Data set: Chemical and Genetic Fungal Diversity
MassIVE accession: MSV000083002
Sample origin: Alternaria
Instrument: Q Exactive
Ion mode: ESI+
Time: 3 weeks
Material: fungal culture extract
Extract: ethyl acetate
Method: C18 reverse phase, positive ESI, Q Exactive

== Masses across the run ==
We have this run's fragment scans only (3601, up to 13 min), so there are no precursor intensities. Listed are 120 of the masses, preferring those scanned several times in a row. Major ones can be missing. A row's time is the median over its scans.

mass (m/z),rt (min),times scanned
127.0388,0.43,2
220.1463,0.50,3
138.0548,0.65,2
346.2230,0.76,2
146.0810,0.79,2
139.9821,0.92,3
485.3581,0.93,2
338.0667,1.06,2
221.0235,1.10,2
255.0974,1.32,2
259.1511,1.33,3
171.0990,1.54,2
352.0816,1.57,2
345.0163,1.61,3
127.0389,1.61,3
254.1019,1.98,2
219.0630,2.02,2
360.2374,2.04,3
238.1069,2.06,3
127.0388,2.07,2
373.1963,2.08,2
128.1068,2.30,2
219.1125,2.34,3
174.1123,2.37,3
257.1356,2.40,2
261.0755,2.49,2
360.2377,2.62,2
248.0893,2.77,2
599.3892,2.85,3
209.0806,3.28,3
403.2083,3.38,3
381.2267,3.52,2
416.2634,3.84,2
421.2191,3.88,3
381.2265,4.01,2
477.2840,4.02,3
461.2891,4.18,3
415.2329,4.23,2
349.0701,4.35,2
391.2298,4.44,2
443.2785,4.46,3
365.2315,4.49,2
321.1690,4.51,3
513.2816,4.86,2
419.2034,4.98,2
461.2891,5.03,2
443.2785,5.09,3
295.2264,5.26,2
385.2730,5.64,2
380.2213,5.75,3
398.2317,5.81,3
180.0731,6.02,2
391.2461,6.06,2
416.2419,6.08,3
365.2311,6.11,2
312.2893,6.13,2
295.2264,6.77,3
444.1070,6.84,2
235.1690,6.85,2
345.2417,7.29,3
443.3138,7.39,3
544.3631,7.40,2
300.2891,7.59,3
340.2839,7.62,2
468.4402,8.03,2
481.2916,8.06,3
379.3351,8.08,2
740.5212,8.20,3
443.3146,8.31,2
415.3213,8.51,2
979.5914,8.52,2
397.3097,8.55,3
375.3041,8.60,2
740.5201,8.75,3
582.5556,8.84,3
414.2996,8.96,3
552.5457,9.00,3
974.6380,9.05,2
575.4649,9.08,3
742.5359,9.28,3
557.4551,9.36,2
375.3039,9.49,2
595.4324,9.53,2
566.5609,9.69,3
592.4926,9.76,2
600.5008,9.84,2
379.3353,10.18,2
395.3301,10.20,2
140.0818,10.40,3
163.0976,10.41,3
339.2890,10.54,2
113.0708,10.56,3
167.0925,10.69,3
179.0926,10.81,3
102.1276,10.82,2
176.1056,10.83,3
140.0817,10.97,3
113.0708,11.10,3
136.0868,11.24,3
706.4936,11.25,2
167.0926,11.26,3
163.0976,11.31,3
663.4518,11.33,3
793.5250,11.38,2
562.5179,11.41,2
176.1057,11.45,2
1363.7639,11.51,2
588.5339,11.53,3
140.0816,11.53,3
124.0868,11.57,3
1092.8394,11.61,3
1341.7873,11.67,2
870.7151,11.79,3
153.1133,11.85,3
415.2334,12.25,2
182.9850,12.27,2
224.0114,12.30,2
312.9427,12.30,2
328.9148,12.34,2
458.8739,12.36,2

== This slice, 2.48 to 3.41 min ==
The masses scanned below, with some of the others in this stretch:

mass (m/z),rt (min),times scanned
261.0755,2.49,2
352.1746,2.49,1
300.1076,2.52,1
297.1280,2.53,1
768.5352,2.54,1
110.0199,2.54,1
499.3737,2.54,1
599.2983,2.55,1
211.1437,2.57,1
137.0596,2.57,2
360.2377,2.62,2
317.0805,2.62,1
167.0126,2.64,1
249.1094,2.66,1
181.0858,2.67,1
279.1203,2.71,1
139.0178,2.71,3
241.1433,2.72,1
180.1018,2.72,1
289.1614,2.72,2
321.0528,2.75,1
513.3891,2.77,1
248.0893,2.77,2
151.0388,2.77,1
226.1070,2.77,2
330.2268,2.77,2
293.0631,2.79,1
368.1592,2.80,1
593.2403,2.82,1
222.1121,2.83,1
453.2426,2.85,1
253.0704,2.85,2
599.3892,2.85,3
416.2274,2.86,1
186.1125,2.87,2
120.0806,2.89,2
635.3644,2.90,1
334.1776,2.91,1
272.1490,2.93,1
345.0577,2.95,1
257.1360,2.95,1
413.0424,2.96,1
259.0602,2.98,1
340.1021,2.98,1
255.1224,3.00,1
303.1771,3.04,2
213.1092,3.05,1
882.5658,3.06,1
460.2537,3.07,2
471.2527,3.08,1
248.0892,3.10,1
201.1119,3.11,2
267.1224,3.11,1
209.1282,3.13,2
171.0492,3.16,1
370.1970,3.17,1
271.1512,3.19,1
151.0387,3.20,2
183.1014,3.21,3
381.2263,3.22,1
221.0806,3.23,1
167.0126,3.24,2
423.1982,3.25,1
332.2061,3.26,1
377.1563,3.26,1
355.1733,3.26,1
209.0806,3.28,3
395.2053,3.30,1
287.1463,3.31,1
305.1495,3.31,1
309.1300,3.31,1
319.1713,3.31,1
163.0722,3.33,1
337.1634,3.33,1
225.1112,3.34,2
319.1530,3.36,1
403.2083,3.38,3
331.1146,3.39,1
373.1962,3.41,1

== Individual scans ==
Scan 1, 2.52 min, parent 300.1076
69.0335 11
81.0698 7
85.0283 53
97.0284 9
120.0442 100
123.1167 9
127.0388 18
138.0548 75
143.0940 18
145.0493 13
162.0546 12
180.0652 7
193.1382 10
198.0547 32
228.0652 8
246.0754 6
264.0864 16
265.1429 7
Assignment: Ion C13H18NO7+, likely [M+H]+ of C13H17NO7; structure open.
Structure candidates for C13H17NO7 [M+H]+, most likely first:
  36% O=C(O)c1ccccc1NC1OC(CO)C(O)C(O)C1O
  5% anthraniloyl-O-glucose, Nc1ccccc1C(=O)OC1OC(CO)C(O)C(O)C1O
  59% other
Assigned peaks:
  m/z 69.0335 C4H5O+
  m/z 81.0698 C6H9+
  m/z 85.0283 C4H5O2+
  m/z 97.0284 C5H5O2+
  m/z 120.0442 C7H6NO+
  m/z 123.1167 C9H15+
  m/z 127.0388 C6H7O3+
  m/z 138.0548 C7H8NO2+
  m/z 145.0493 C6H9O4+
  m/z 162.0546 C9H8NO2+
  m/z 180.0652 C9H10NO3+
  m/z 198.0547 C12H8NO2+
  m/z 228.0652 C13H10NO3+
  m/z 246.0754 C13H12NO4+ (3 H2O lost)
  m/z 264.0864 C13H14NO5+ (2 H2O lost)

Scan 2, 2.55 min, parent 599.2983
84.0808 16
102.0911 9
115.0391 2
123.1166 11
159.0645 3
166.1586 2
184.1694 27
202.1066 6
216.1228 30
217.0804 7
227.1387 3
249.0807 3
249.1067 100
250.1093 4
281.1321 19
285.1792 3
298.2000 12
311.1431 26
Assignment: Best ion formula, uncertain: C20H40N12NaO8+. Another ion of the same compound would help confirm this.
Assigned peaks:
  m/z 84.0808 C5H10N+
  m/z 102.0911 C5H12NO+
  m/z 123.1166 C9H15+
  m/z 184.1694 C11H22NO+
  m/z 216.1228 C10H18NO4+
  m/z 217.0804 C7H10N6NaO+
  m/z 249.1067 C8H14N6NaO2+
  m/z 311.1431 C10H20N6NaO4+

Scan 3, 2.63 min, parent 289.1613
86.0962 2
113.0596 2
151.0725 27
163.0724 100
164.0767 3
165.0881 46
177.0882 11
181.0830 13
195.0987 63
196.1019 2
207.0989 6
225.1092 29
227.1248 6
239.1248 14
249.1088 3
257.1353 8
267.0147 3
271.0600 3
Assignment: Best ion formula, uncertain: C10H21N6O4+.

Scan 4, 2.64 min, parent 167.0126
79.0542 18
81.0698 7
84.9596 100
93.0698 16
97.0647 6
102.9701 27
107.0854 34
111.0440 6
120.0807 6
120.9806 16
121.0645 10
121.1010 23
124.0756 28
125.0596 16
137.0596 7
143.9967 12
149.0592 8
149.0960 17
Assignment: Likely calcium adduct ion: CaC5H7N2O2+.

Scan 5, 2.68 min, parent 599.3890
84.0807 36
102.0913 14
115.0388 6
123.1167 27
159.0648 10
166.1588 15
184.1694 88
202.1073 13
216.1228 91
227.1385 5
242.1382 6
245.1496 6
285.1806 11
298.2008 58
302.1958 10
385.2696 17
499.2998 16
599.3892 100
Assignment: Best ion formula, uncertain: C31H55N2O9+.
Assigned peaks:
  m/z 84.0807 C5H10N+
  m/z 102.0913 C5H12NO+
  m/z 115.0388 C5H7O3+
  m/z 123.1167 C9H15+
  m/z 159.0648 C7H11O4+
  m/z 166.1588 C11H20N+
  m/z 184.1694 C11H22NO+
  m/z 202.1073 C9H16NO4+
  m/z 216.1228 C10H18NO4+
  m/z 227.1385 C11H19N2O3+
  m/z 242.1382 C12H20NO4+
  m/z 245.1496 C11H21N2O4+
  m/z 285.1806 C14H25N2O4+
  m/z 298.2008 C16H28NO4+
  m/z 302.1958 C15H28NO5+
  m/z 385.2696 C20H37N2O5+
  m/z 499.2998 C25H43N2O8+
  m/z 599.3892 C31H55N2O9+ (precursor)

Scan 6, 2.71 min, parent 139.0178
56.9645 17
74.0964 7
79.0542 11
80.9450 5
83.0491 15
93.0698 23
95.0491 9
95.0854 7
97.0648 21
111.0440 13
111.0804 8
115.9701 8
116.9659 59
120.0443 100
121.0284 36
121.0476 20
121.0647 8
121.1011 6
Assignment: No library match. No confident formula.

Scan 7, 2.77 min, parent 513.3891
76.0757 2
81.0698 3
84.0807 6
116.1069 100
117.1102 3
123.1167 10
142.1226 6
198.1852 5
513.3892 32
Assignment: Composition C28H53N2O6+; not identified further.
Assigned peaks:
  m/z 84.0807 C5H10N+
  m/z 116.1069 C6H14NO+
  m/z 123.1167 C9H15+
  m/z 142.1226 C8H16NO+
  m/z 198.1852 C12H24NO+
  m/z 513.3892 C28H53N2O6+ (precursor)

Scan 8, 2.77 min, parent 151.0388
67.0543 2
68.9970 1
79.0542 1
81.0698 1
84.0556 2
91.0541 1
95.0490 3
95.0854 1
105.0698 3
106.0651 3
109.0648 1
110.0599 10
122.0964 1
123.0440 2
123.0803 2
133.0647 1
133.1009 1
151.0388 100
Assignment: Composition C8H7O3+; not identified further. Another ion of the same compound would help confirm this.

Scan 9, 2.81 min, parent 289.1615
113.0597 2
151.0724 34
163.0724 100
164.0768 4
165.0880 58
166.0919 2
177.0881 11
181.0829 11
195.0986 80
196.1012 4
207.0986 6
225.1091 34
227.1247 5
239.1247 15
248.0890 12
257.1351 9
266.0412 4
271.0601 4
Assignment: Best ion formula, uncertain: C10H21N6O4+.

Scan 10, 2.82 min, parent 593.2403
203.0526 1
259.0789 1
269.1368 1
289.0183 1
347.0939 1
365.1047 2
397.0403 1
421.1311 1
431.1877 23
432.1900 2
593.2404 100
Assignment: Ion C24H42NaO15+, likely [M+Na]+ of C24H42O15; structure open.
Assigned peaks:
  m/z 365.1047 C12H22NaO11+
  m/z 421.1311 C15H26NaO12+
  m/z 431.1877 C18H32NaO10+
  m/z 593.2404 C24H42NaO15+ (precursor)

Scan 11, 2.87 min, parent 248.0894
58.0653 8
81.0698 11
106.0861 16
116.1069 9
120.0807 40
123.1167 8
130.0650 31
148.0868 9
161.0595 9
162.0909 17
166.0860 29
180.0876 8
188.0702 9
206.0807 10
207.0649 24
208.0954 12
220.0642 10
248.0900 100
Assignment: Best ion formula, uncertain: C11H15NNaO4+. A better scan would help confirm this.
Assigned peaks:
  m/z 58.0653 C3H8N+
  m/z 81.0698 C6H9+
  m/z 106.0861 C4H12NO2+
  m/z 120.0807 C8H10N+
  m/z 123.1167 C9H15+
  m/z 130.0650 C9H8N+
  m/z 161.0595 C10H9O2+
  m/z 162.0909 C10H12NO+ (CH3NaO3 lost)
  m/z 166.0860 C9H12NO2+ (C2H3NaO2 lost)
  m/z 188.0702 C11H10NO2+
  m/z 206.0807 C11H12NO3+
  m/z 207.0649 C11H11O4+
  m/z 248.0900 C11H15NNaO4+ (precursor)

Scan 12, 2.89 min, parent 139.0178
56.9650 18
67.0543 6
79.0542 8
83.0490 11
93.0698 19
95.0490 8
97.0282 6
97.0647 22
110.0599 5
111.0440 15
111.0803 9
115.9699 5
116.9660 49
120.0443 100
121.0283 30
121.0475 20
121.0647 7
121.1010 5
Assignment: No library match. No confident formula.

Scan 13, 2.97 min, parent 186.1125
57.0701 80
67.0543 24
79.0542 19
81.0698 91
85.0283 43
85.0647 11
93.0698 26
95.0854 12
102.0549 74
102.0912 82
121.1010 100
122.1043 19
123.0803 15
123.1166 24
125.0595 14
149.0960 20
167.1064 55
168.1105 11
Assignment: Ion C9H16NO3+, likely [M+H]+ of C9H15NO3; structure open.
Structure candidates for C9H15NO3 [M+H]+, most likely first:
  7% CC(=O)CC(=O)NC(=O)CC(C)C (in silico)
  6% 2-methyl-N-(3-oxobutanoyl)butanamide, CCC(C)C(=O)NC(=O)CC(C)=O
  4% N-(3-oxobutanoyl)pentanamide, CCCCC(=O)NC(=O)CC(C)=O
  83% other
Assigned peaks:
  m/z 57.0701 C4H9+
  m/z 67.0543 C5H7+
  m/z 79.0542 C6H7+
  m/z 81.0698 C6H9+
  m/z 85.0283 C4H5O2+
  m/z 85.0647 C5H9O+
  m/z 93.0698 C7H9+ (C2H7NO3 lost)
  m/z 95.0854 C7H11+ (C2H5NO3 lost)
  m/z 102.0549 C4H8NO2+ (C5H8O lost)
  m/z 102.0912 C5H12NO+ (C4H4O2 lost)
  m/z 123.0803 C8H11O+ (CH5NO2 lost)
  m/z 125.0595 C7H9O2+ (C2H7NO lost)

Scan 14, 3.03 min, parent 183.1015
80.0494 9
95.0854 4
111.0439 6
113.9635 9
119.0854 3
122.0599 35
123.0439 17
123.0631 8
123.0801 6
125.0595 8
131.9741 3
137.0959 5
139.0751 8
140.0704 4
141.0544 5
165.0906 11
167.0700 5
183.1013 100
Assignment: Ion C10H15O3+, likely [M+H]+ of C10H14O3; structure open.
Assigned peaks:
  m/z 95.0854 C7H11+ (C3H4O3 lost)
  m/z 111.0439 C6H7O2+ (C4H8O lost)
  m/z 119.0854 C9H11+ (CH2O2 + H2O lost)
  m/z 123.0439 C7H7O2+ (C3H8O lost)
  m/z 123.0801 C8H11O+ (C2H4O2 lost)
  m/z 125.0595 C7H9O2+ (C3H6O lost)
  m/z 137.0959 C9H13O+ (CH2O2 lost)
  m/z 139.0751 C8H11O2+ (C2H4O lost)
  m/z 141.0544 C7H9O3+ (C3H6 lost)
  m/z 165.0906 C10H13O2+ (H2O lost)
  m/z 167.0700 C9H11O3+ (CH4 lost)
  m/z 183.1013 C10H15O3+ (precursor)

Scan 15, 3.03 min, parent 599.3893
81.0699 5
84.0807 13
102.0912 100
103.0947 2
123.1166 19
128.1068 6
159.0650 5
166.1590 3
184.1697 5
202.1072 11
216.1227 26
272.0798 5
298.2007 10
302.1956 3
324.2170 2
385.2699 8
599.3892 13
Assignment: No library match. Formula candidates: C31H55N2O9+, score 0.51. If C31H55N2O9+: fragments: 385.2699 C20H37N2O5+, 298.2007 C16H28NO4+, 216.1227 C10H18NO4+, 202.1072 C9H16NO4+, 184.1697 C11H22NO+, 159.0650 C7H11O4+, 128.1068 C7H14NO+, 123.1166 C9H15+, 102.0912 C5H12NO+, 84.0807 C5H10N+, 81.0699 C6H9+.

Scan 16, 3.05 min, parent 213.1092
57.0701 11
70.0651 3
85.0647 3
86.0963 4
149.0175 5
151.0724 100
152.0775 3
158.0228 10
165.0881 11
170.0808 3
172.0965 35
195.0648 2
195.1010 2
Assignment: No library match. No confident formula. Small ions: 172.0965 C8H14NO3+, 57.0701 C4H9+.

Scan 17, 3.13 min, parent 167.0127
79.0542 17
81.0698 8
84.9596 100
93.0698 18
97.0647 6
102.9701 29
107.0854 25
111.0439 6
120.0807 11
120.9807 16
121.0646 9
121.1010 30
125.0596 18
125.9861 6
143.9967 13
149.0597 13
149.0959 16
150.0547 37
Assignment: Likely inorganic or metal-containing ion. A better scan would help confirm this.

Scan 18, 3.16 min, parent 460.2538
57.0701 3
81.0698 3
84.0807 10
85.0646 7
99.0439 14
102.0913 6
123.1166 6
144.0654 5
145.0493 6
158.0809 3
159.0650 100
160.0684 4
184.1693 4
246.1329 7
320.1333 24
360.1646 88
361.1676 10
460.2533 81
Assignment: Ion C22H38NO9+, likely [M+H]+ of C22H37NO9; structure open.
Structure candidates for C22H37NO9 [M+H]+, most likely first:
  18% COC(=O)CCC(=O)OCCOC(=O)CCC(=O)OCCN1C(C)(C)CC(O)CC1(C)C (in silico)
  82% other
Assigned peaks:
  m/z 84.0807 C5H10N+
  m/z 85.0646 C5H9O+
  m/z 99.0439 C5H7O2+
  m/z 102.0913 C5H12NO+
  m/z 123.1166 C9H15+
  m/z 144.0654 C6H10NO3+
  m/z 145.0493 C6H9O4+
  m/z 159.0650 C7H11O4+
  m/z 246.1329 C11H20NO5+
  m/z 320.1333 C13H22NO8+
  m/z 360.1646 C16H26NO8+
  m/z 460.2533 C22H38NO9+ (precursor)

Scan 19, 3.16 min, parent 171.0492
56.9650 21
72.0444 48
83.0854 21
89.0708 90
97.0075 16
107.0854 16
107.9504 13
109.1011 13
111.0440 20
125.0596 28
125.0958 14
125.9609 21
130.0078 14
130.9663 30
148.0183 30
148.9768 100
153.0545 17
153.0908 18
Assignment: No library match. No confident formula. Small ions: 125.0596 C7H9O2+, 111.0440 C6H7O2+, 107.0854 C8H11+, 83.0854 C6H11+.

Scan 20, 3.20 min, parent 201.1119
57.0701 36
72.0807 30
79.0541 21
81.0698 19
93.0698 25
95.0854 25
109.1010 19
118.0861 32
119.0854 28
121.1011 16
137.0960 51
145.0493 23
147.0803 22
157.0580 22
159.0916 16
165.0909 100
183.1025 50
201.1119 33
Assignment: Ion C10H17O4+, likely [M+H]+ of C10H16O4; structure open.
Assigned peaks:
  m/z 57.0701 C4H9+
  m/z 79.0541 C6H7+
  m/z 81.0698 C6H9+
  m/z 93.0698 C7H9+
  m/z 95.0854 C7H11+
  m/z 109.1010 C8H13+ (C2H4O4 lost)
  m/z 119.0854 C9H11+
  m/z 137.0960 C9H13O+ (CH2O2 + H2O lost)
  m/z 145.0493 C6H9O4+ (C4H8 lost)
  m/z 147.0803 C10H11O+ (3 H2O lost)
  m/z 165.0909 C10H13O2+ (2 H2O lost)
  m/z 201.1119 C10H17O4+ (precursor)

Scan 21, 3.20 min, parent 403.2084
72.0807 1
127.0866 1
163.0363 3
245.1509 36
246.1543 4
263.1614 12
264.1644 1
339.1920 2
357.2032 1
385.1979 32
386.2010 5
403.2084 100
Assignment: Ion C21H32NaO6+, likely [M+Na]+ of C21H32O6; structure open.
Assigned peaks:
  m/z 163.0363 C7H8NaO3+
  m/z 245.1509 C14H22NaO2+
  m/z 263.1614 C14H24NaO3+
  m/z 339.1920 C20H28NaO3+ (CH2O2 + H2O lost)
  m/z 385.1979 C21H30NaO5+ (H2O lost)
  m/z 403.2084 C21H32NaO6+ (precursor)

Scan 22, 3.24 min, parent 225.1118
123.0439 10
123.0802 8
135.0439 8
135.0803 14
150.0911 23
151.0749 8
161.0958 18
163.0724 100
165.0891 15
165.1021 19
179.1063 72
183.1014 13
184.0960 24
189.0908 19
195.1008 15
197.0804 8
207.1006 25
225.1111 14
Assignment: Composition C12H17O4+; not identified further. A better scan would help confirm this.

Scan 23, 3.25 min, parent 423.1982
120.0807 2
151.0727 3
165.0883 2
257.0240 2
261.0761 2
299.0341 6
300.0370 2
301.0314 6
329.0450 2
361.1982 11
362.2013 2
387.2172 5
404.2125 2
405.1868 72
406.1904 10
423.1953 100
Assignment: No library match. Formula candidates: C20H32NaO8+, score 0.45. Losses from the precursor: H2O to 405.1868.

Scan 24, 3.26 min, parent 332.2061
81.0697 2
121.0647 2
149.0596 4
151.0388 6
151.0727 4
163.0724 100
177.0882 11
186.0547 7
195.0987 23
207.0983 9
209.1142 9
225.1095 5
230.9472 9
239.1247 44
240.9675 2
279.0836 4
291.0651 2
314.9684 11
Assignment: Best ion formula, uncertain: C16H30NO6+. A better scan would help confirm this. Much of the strong signal is not assigned to this ion.

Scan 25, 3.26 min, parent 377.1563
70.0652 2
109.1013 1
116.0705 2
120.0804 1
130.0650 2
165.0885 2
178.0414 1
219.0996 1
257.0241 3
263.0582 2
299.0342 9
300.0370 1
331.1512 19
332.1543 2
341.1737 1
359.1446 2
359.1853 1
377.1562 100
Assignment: Ion C18H26NaO7+, likely [M+Na]+ of C18H26O7; structure open. A better scan would help confirm this.
Assigned peaks:
  m/z 109.1013 C8H13+
  m/z 165.0885 C8H14NaO2+
  m/z 219.0996 C11H16NaO3+
  m/z 331.1512 C17H24NaO5+ (CH2O2 lost)
  m/z 377.1562 C18H26NaO7+ (precursor)

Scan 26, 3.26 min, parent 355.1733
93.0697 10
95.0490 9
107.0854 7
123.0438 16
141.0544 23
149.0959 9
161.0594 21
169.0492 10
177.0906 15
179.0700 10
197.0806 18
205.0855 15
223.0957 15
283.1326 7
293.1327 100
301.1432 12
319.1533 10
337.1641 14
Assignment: Elutes with scan 25, and together they fit one molecule, C18H26O7, as [M+Na]+ there and [M+H]+ here. That would make the ion C18H27O7+.
Assigned peaks:
  m/z 93.0697 C7H9+
  m/z 95.0490 C6H7O+
  m/z 107.0854 C8H11+
  m/z 123.0438 C7H7O2+
  m/z 141.0544 C7H9O3+
  m/z 149.0959 C10H13O+
  m/z 161.0594 C10H9O2+
  m/z 169.0492 C8H9O4+
  m/z 177.0906 C11H13O2+
  m/z 179.0700 C10H11O3+
  m/z 197.0806 C10H13O4+
  m/z 205.0855 C12H13O3+
  m/z 223.0957 C12H15O4+
  m/z 283.1326 C18H19O3+
  m/z 301.1432 C18H21O4+ (3 H2O lost)
  m/z 319.1533 C18H23O5+ (2 H2O lost)
  m/z 337.1641 C18H25O6+ (H2O lost)

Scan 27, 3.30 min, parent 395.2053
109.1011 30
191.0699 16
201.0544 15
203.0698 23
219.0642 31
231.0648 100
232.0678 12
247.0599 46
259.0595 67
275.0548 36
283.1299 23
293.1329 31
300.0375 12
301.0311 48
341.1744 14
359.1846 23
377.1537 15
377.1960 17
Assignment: Composition C21H31O7+; not identified further. A better scan would help confirm this. Much of the strong signal is not assigned to this ion.

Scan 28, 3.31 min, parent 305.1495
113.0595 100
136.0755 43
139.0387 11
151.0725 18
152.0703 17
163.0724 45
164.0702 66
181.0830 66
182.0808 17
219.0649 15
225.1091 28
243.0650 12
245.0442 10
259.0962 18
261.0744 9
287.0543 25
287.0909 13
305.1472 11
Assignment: Best ion formula, uncertain: C16H21N2O4+.
Assigned peaks:
  m/z 113.0595 C6H9O2+
  m/z 136.0755 C8H10NO+
  m/z 139.0387 C7H7O3+
  m/z 152.0703 C8H10NO2+
  m/z 164.0702 C9H10NO2+
  m/z 182.0808 C9H12NO3+
  m/z 219.0649 C12H11O4+ (C4H10N2 lost)
  m/z 259.0962 C15H15O4+ (CH6N2 lost)
  m/z 305.1472 C16H21N2O4+ (precursor)

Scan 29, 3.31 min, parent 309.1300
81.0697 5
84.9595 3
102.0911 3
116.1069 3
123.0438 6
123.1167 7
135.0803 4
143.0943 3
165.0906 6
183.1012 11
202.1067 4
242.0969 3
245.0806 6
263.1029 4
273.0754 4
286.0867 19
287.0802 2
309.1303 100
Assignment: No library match. No confident formula. Small ions: 135.0803 C9H11O+, 123.1167 C9H15+, 123.0438 C7H7O2+, 116.1069 C6H14NO+, 102.0911 C5H12NO+, 81.0697 C6H9+.

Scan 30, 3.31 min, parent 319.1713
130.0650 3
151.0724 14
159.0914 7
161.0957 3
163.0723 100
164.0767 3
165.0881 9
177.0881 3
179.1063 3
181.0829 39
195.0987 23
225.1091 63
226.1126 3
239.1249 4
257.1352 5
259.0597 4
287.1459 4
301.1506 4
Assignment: [M+H]+ of C11H22N6O5; a weak lead is COCN(CO)c1nc(NCO)nc(N(COC)COC)n1 or something close to it.
Structure candidates for C11H22N6O5 [M+H]+, most likely first:
  30% COCN(CO)c1nc(NCO)nc(N(COC)COC)n1
  24% COCNc1nc(N(CO)COC)nc(N(CO)COC)n1
  46% other
Assigned peaks:
  m/z 163.0723 C6H7N6+
  m/z 165.0881 C6H9N6+
  m/z 225.1091 C8H13N6O2+
  m/z 239.1249 C9H15N6O2+
  m/z 257.1352 C9H17N6O3+ (C2H6O2 lost)

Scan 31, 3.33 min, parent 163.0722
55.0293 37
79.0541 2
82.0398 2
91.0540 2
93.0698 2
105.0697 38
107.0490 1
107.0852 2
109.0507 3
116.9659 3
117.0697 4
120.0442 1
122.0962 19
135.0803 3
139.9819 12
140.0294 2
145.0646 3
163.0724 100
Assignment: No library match. No confident formula. Small ions: 109.0507 C4H5N4+, 107.0852 C8H11+, 82.0398 C3H4N3+, 79.0541 C6H7+, 55.0293 C2H3N2+.

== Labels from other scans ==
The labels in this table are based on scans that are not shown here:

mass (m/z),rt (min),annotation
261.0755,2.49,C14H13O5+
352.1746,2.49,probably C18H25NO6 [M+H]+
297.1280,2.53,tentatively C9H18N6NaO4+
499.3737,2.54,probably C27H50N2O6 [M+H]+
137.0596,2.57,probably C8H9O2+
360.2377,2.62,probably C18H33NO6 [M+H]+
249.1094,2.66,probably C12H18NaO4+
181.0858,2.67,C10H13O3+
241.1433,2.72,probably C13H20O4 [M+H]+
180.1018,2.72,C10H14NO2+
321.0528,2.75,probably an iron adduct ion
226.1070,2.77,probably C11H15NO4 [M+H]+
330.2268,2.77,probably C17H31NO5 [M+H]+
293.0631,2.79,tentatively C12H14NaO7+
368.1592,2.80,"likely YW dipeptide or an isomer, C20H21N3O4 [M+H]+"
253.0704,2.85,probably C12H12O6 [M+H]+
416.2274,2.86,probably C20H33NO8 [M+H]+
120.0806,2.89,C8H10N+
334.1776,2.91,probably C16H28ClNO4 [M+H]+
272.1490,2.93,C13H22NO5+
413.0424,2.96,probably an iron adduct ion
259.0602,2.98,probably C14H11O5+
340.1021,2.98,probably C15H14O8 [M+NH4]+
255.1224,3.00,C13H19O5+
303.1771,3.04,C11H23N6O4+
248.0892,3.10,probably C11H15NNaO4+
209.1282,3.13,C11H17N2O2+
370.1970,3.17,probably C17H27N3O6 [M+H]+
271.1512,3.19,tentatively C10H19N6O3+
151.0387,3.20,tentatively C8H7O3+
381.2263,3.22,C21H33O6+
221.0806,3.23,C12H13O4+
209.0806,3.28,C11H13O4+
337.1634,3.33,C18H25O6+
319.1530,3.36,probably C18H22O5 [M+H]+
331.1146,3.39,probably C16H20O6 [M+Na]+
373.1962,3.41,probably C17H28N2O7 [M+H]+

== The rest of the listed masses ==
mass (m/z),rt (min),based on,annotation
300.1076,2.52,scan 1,probably C13H17NO7 [M+H]+
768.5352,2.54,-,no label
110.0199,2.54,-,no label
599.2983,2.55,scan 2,tentatively C20H40N12NaO8+
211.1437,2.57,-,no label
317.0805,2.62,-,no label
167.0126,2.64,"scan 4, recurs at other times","probably a calcium adduct ion (perhaps background, or a peak's tail)"
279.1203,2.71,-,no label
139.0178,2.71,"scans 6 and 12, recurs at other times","no label (perhaps background, or a peak's tail)"
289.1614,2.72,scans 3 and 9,tentatively C10H21N6O4+
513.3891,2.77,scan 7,C28H53N2O6+
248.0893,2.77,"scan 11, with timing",probably [M+Na]+ of the molecule that gives 226.1070 (C11H15NO4)
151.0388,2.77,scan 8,probably C8H7O3+
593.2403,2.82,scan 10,probably C24H42O15 [M+Na]+
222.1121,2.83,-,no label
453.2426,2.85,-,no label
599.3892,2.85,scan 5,tentatively C31H55N2O9+
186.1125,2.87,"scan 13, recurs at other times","probably C9H15NO3 [M+H]+ (perhaps background, or a peak's tail)"
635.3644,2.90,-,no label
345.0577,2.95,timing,probably [M+Na]+ of the molecule that gives 340.1021 (C15H14O8)
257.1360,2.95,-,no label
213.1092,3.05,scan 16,no label
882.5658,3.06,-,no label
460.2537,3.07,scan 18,probably C22H37NO9 [M+H]+
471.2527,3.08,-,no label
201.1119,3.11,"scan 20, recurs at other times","probably C10H16O4 [M+H]+ (perhaps background, or a peak's tail)"
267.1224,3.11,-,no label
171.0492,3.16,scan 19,no label
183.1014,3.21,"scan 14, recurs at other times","probably C10H14O3 [M+H]+ (perhaps background, or a peak's tail)"
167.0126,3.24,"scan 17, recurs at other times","probably an inorganic or metal-containing ion (perhaps background, or a peak's tail)"
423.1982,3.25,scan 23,no label
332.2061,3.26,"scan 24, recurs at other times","tentatively C16H30NO6+ (the spectrum may be mixed) (perhaps background, or a peak's tail)"
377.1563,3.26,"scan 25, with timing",probably [M+Na]+ of the molecule that gives 355.1733 (C18H26O7)
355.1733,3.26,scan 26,probably C18H26O7 [M+H]+
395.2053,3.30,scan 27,probably C21H31O7+ (the spectrum may be mixed)
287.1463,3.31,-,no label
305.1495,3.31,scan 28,tentatively C16H21N2O4+
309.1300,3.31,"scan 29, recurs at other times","no label (perhaps background, or a peak's tail)"
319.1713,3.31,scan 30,"tentatively COCN(CO)c1nc(NCO)nc(N(COC)COC)n1 or an isomer, C11H22N6O5 [M+H]+, usually a lab contaminant"
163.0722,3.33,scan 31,no label
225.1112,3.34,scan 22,probably C12H17O4+
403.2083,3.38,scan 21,probably C21H32O6 [M+Na]+

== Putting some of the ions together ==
- At 2.77 min, 2 masses probably come from one molecule, C11H15NO4: 226.1070 [M+H]+ and 248.0893 [M+Na]+.
- At 2.98 min, 2 masses probably come from one molecule, C15H14O8: 340.1021 [M+NH4]+ and 345.0577 [M+Na]+.
- At 3.26 min, 2 masses probably come from one molecule, C18H26O7: 355.1733 [M+H]+ and 377.1563 [M+Na]+.